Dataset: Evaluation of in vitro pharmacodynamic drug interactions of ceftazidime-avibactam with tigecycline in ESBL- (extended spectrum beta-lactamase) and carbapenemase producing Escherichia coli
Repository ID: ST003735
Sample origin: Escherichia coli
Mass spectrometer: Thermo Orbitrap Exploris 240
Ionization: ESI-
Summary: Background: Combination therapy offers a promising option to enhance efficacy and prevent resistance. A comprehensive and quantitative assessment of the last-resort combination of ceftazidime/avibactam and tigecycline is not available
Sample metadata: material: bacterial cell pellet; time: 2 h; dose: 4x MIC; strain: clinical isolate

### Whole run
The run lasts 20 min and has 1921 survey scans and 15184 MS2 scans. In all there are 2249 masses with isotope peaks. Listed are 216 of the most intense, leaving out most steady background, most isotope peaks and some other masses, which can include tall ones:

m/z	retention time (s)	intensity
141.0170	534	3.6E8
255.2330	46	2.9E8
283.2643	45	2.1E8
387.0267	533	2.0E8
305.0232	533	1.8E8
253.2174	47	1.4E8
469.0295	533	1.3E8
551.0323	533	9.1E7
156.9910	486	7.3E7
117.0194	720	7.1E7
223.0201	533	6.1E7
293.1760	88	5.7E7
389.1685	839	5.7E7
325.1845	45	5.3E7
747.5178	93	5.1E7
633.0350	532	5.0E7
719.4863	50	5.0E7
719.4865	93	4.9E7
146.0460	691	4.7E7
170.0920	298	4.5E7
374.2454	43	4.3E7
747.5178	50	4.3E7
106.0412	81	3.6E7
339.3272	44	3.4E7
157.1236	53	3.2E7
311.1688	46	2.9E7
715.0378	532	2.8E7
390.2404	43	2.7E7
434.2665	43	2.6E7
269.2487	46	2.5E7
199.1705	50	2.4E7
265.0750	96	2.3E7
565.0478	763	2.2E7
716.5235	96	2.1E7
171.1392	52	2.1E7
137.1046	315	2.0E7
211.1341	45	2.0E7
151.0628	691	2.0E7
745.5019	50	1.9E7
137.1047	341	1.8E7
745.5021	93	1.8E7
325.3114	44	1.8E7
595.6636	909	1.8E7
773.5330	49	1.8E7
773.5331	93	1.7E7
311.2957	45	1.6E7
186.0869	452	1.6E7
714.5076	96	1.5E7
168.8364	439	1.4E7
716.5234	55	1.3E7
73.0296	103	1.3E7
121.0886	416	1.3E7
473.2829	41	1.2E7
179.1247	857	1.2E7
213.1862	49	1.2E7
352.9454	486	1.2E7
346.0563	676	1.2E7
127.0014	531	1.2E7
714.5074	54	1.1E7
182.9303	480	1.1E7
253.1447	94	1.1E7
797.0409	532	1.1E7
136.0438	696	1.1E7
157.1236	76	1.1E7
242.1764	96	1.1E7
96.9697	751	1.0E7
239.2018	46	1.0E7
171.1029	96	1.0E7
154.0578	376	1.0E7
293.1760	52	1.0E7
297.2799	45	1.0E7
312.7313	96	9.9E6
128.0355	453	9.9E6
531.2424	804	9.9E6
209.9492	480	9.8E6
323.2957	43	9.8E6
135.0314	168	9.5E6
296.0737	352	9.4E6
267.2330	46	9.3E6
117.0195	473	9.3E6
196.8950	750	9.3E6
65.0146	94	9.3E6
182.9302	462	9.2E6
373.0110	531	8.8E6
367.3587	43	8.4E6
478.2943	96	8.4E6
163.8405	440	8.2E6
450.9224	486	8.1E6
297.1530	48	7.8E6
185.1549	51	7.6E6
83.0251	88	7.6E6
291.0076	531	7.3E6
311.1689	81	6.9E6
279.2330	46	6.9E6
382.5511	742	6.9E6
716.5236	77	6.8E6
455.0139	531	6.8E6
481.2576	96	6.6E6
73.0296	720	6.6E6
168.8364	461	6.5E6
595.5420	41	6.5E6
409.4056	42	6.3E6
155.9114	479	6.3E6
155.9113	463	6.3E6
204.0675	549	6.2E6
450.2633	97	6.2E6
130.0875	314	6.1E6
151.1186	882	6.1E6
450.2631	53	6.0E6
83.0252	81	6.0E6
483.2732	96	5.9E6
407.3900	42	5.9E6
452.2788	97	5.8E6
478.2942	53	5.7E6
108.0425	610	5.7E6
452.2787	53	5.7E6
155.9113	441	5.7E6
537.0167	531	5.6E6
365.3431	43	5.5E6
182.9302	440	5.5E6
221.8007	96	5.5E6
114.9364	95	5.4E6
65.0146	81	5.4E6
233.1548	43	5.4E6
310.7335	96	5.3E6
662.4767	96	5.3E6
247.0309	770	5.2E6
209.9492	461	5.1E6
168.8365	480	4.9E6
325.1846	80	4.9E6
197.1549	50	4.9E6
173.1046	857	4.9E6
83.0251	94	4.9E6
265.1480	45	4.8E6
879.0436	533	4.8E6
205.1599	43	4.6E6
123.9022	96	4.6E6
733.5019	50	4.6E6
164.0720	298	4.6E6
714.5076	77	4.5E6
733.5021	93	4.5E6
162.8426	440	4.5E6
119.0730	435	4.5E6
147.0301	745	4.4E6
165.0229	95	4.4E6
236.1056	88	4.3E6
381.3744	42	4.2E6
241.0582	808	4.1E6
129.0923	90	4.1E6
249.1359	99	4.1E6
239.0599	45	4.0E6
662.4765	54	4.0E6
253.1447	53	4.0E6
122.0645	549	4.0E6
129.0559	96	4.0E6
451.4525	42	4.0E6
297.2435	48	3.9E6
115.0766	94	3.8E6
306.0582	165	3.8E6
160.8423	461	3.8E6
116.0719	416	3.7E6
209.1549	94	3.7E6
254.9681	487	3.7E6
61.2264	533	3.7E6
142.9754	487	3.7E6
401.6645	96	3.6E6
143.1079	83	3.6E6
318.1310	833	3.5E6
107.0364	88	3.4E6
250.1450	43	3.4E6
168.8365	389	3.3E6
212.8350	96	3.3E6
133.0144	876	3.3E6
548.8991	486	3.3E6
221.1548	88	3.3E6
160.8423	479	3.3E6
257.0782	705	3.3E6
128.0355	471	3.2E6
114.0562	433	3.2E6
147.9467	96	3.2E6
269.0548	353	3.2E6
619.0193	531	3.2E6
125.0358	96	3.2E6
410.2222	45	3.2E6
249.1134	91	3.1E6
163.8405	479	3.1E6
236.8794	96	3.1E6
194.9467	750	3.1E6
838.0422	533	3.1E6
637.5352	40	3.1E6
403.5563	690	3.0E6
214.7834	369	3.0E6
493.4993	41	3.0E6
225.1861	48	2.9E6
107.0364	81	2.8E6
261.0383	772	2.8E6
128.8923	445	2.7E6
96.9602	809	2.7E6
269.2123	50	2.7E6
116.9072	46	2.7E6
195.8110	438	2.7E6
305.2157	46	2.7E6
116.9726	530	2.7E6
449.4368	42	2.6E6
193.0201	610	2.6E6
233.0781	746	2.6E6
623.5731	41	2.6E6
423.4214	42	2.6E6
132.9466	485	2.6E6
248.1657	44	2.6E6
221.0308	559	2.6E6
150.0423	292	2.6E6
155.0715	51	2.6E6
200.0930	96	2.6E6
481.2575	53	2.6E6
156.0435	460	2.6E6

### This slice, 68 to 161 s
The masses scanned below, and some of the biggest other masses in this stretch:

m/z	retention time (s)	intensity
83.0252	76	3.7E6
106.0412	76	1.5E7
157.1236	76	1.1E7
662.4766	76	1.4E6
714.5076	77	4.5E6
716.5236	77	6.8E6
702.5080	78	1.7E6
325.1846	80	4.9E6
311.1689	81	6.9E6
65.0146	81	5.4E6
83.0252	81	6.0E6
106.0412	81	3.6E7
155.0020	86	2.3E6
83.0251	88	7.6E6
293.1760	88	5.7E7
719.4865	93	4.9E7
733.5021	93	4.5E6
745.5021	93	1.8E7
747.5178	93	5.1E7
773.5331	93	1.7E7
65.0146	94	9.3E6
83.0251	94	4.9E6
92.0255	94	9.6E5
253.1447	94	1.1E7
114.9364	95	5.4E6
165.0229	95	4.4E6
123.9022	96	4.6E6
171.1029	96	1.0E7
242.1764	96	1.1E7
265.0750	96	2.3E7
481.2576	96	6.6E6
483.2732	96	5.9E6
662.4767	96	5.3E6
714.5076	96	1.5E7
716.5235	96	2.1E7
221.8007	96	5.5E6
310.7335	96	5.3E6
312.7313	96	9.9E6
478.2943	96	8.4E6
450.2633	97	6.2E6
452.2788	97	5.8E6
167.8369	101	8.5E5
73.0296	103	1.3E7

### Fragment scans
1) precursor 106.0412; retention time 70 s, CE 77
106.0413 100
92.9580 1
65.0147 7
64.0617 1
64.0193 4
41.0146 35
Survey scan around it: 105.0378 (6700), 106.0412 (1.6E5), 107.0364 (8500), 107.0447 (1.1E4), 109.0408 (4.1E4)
Fragment formulas: 65.0147 C3HN2-, 64.0193 C4H2N-. Likely formula C5H5N3 ([M-H]-, ion C5H4N3-). (p = 0.90).
Possible structures for C5H5N3 [M-H]- (probability):
  5-ethynyl-1H-imidazol-2-amine, C#Cc1cnc(N)[nH]1 (0.11)
  CC(CC#N)=NC#N (in silico) (0.04)
  none of these (0.85)

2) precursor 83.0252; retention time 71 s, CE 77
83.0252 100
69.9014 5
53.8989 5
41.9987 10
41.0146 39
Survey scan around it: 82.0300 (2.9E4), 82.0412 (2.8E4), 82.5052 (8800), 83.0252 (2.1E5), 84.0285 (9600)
The ion is C3H3N2O-. (p = 1.00).
Possible structures for C3H4N2O [M-H]- (probability):
  1,3-Dihydroimidazol-2-one, O=c1[nH]cc[nH]1 (0.28)
  4H-1,3-oxazol-5-imine, N=C1CN=CO1 (0.05)
  Cyanoacetamide, N#CCC(N)=O (0.05)
  none of these (0.62)

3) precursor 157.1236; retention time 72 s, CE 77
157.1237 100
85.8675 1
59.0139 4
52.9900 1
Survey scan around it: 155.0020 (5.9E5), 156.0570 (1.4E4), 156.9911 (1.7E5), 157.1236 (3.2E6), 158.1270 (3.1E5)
Likely formula C9H18O2 ([M-H]-, ion C9H17O2-). (p = 0.99).
Possible structures for C9H18O2 [M-H]- (probability):
  3,5,5-trimethyl-hexanoic acid, CC(CC(=O)O)CC(C)(C)C (0.17)
  3-ethyl-3,4-dimethylpentanoic acid, CCC(C)(CC(=O)O)C(C)C (0.06)
  none of these (0.77)

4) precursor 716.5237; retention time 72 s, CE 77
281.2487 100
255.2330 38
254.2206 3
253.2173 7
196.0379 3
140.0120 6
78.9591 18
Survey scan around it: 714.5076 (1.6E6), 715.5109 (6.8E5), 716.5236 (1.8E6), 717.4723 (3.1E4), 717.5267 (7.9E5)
Peaks explained: 281.2487 C18H33O2-, 255.2330 C16H31O2-, 78.9591 O3P-. Lipid: PE 16:0_18:1 (C39H76NO8P, [M-H]-).

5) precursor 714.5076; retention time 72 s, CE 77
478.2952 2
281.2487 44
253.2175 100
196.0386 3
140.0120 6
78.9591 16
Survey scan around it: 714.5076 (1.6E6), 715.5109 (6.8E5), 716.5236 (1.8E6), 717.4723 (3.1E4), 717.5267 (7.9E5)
Fragment formulas: 281.2487 C18H33O2-, 253.2175 C16H29O2-, 78.9591 O3P-. phosphatidylethanolamine; PE 16:1_18:1; C39H74NO8P; [M-H]-.

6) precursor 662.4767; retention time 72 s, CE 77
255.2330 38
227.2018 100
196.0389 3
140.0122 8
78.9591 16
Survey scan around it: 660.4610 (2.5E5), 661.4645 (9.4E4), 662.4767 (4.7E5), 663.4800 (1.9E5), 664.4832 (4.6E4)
Assigned product ions: 255.2330 C16H31O2-, 227.2018 C14H27O2-. Level 3: PE 14:0_16:0 | C35H70NO8P | [M-H]-.

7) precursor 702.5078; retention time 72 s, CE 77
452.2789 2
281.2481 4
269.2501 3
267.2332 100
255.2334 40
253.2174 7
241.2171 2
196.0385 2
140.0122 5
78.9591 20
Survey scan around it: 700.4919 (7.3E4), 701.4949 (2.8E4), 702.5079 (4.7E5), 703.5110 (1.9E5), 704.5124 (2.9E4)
Assigned product ions: 267.2332 C17H31O2-, 255.2334 C16H31O2-, 78.9591 O3P-. PE 16:0_17:1, C38H74NO8P, [M-H]-; phosphatidylethanolamine by its class-specific fragments.

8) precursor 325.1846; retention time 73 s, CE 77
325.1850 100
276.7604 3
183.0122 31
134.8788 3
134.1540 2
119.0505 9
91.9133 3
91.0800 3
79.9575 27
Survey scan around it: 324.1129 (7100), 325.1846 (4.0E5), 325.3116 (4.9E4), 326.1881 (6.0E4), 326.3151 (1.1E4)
Peaks explained: 183.0122 C8H7O3S-, 119.0505 C8H7O-. Likely formula C18H30O3S ([M-H]-, ion C18H29O3S-). (p = 0.96).
Possible structures for C18H30O3S [M-H]- (probability):
  4-dodecan-3-ylbenzenesulfonic acid, CCCCCCCCCC(CC)c1ccc(S(=O)(=O)O)cc1 (0.14)
  2-dodecan-3-ylbenzenesulfonic acid, CCCCCCCCCC(CC)c1ccccc1S(=O)(=O)O (0.05)
  4-dodecan-2-ylbenzenesulfonic acid, CCCCCCCCCCC(C)c1ccc(S(=O)(=O)O)cc1 (0.05)
  none of these (0.76)

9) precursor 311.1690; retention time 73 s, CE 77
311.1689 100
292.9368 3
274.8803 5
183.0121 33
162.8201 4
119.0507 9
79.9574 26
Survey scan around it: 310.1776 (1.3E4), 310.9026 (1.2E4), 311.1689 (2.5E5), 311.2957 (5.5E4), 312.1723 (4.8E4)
Fragment formulas: 183.0121 C8H7O3S-, 119.0507 C8H7O-. Likely formula C17H28O3S ([M-H]-, ion C17H27O3S-). (p = 0.98).
Possible structures for C17H28O3S [M-H]- (probability):
  4-undecan-3-ylbenzenesulfonic acid, CCCCCCCCC(CC)c1ccc(S(=O)(=O)O)cc1 (0.14)
  4-undecan-2-ylbenzenesulfonic acid, CCCCCCCCCC(C)c1ccc(S(=O)(=O)O)cc1 (0.08)
  none of these (0.78)

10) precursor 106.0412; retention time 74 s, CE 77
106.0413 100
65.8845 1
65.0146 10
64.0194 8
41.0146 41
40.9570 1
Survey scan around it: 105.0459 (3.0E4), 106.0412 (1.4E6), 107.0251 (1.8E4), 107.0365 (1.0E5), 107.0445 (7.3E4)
Peaks explained: 65.0146 C3HN2-, 64.0194 C4H2N-. The ion is C5H4N3-. (p = 1.00)

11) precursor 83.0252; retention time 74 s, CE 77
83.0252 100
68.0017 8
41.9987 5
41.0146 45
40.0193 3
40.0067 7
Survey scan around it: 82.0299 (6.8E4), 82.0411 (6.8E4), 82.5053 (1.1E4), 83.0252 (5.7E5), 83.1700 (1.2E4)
Fragments: 41.9987 CNO-, 40.0193 C2H2N-. Likely formula C3H4N2O ([M-H]-, ion C3H3N2O-). (p = 0.98).
Possible structures for C3H4N2O [M-H]- (probability):
  N-cyanoacetamide, CC(=O)NC#N (0.43)
  none of these (0.57)

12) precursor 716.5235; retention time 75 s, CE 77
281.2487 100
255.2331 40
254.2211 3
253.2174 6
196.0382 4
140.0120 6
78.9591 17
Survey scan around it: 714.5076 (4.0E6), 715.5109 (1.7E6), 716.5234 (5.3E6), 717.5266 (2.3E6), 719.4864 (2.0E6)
Fragment formulas: 281.2487 C18H33O2-, 255.2331 C16H31O2-, 78.9591 O3P-. Level 3: PE 16:0_18:1 | C39H76NO8P | [M-H]-.

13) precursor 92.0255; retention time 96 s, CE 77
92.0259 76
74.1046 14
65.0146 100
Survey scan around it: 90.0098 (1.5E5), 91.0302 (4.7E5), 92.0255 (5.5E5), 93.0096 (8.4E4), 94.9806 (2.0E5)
Likely formula C4H3N3 ([M-H]-, ion C4H2N3-). A better scan would help confirm this. (p = 0.93)

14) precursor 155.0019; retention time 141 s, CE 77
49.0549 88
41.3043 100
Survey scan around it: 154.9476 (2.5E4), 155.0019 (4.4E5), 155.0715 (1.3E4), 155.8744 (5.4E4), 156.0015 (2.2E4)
Best ion formula, uncertain: C3H7O5S-. A better scan would help confirm this.

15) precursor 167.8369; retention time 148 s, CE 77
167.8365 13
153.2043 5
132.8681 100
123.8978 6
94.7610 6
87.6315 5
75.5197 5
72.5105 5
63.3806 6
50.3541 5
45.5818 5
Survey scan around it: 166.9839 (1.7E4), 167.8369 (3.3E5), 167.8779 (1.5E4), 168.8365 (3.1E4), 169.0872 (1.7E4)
Reads as inorganic or metal-containing ion. A better scan would help confirm this. (p = 0.78)

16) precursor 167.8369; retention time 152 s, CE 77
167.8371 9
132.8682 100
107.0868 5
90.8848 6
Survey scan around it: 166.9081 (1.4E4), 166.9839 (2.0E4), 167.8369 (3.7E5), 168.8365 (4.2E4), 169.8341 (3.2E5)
Reads as inorganic or metal-containing ion. A better scan would help confirm this. (p = 0.78)

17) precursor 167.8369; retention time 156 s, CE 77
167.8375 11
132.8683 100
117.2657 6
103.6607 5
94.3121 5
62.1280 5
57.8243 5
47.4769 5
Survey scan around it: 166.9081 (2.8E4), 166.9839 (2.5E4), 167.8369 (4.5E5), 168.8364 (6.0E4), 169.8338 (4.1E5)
Reads as inorganic or metal-containing ion. A better scan would help confirm this. (p = 0.78)

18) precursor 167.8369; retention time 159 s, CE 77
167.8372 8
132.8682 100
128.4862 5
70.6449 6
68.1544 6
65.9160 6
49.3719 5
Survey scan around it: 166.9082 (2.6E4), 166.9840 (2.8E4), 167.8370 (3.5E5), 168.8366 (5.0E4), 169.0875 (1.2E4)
Reads as inorganic or metal-containing ion. A better scan would help confirm this. (p = 0.78)

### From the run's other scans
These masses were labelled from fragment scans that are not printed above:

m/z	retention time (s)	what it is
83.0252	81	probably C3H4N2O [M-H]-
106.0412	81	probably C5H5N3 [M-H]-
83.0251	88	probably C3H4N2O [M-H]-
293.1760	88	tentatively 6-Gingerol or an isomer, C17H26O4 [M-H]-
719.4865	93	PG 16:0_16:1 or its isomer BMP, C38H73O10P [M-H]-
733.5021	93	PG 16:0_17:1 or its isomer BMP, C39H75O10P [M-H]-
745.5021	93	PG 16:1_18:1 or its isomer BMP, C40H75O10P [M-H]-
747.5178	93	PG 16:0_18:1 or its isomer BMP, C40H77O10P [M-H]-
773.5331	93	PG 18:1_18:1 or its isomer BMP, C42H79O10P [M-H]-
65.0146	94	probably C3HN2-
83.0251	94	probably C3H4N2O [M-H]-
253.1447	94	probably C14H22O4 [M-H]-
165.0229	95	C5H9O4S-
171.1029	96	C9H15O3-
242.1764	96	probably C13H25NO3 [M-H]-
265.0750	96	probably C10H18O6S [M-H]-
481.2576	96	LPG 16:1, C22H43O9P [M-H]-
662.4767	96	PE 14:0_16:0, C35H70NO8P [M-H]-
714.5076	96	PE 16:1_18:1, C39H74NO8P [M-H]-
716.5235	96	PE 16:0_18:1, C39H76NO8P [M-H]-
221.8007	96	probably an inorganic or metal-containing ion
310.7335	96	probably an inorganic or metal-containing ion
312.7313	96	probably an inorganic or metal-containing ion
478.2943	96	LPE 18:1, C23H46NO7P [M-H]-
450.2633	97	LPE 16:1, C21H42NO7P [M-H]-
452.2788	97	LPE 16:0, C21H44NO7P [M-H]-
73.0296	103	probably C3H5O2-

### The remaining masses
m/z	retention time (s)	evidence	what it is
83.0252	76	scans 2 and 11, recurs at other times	probably C3H4N2O [M-H]- (perhaps background, or a peak's tail)
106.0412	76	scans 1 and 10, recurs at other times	probably C5H5N3 [M-H]- (perhaps background, or a peak's tail)
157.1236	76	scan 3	probably C9H18O2 [M-H]-
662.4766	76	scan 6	PE 14:0_16:0, C35H70NO8P [M-H]-
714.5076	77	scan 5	PE 16:1_18:1, C39H74NO8P [M-H]-
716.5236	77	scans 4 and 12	PE 16:0_18:1, C39H76NO8P [M-H]-
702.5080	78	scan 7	PE 16:0_17:1, C38H74NO8P [M-H]-
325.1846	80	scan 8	probably C18H30O3S [M-H]-
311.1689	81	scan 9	probably C17H28O3S [M-H]-
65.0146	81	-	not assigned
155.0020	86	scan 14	tentatively C3H7O5S-
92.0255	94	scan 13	probably C4H3N3 [M-H]-
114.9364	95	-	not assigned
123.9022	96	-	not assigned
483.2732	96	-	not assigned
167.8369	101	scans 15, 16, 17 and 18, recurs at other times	probably an inorganic or metal-containing ion (perhaps background, or a peak's tail)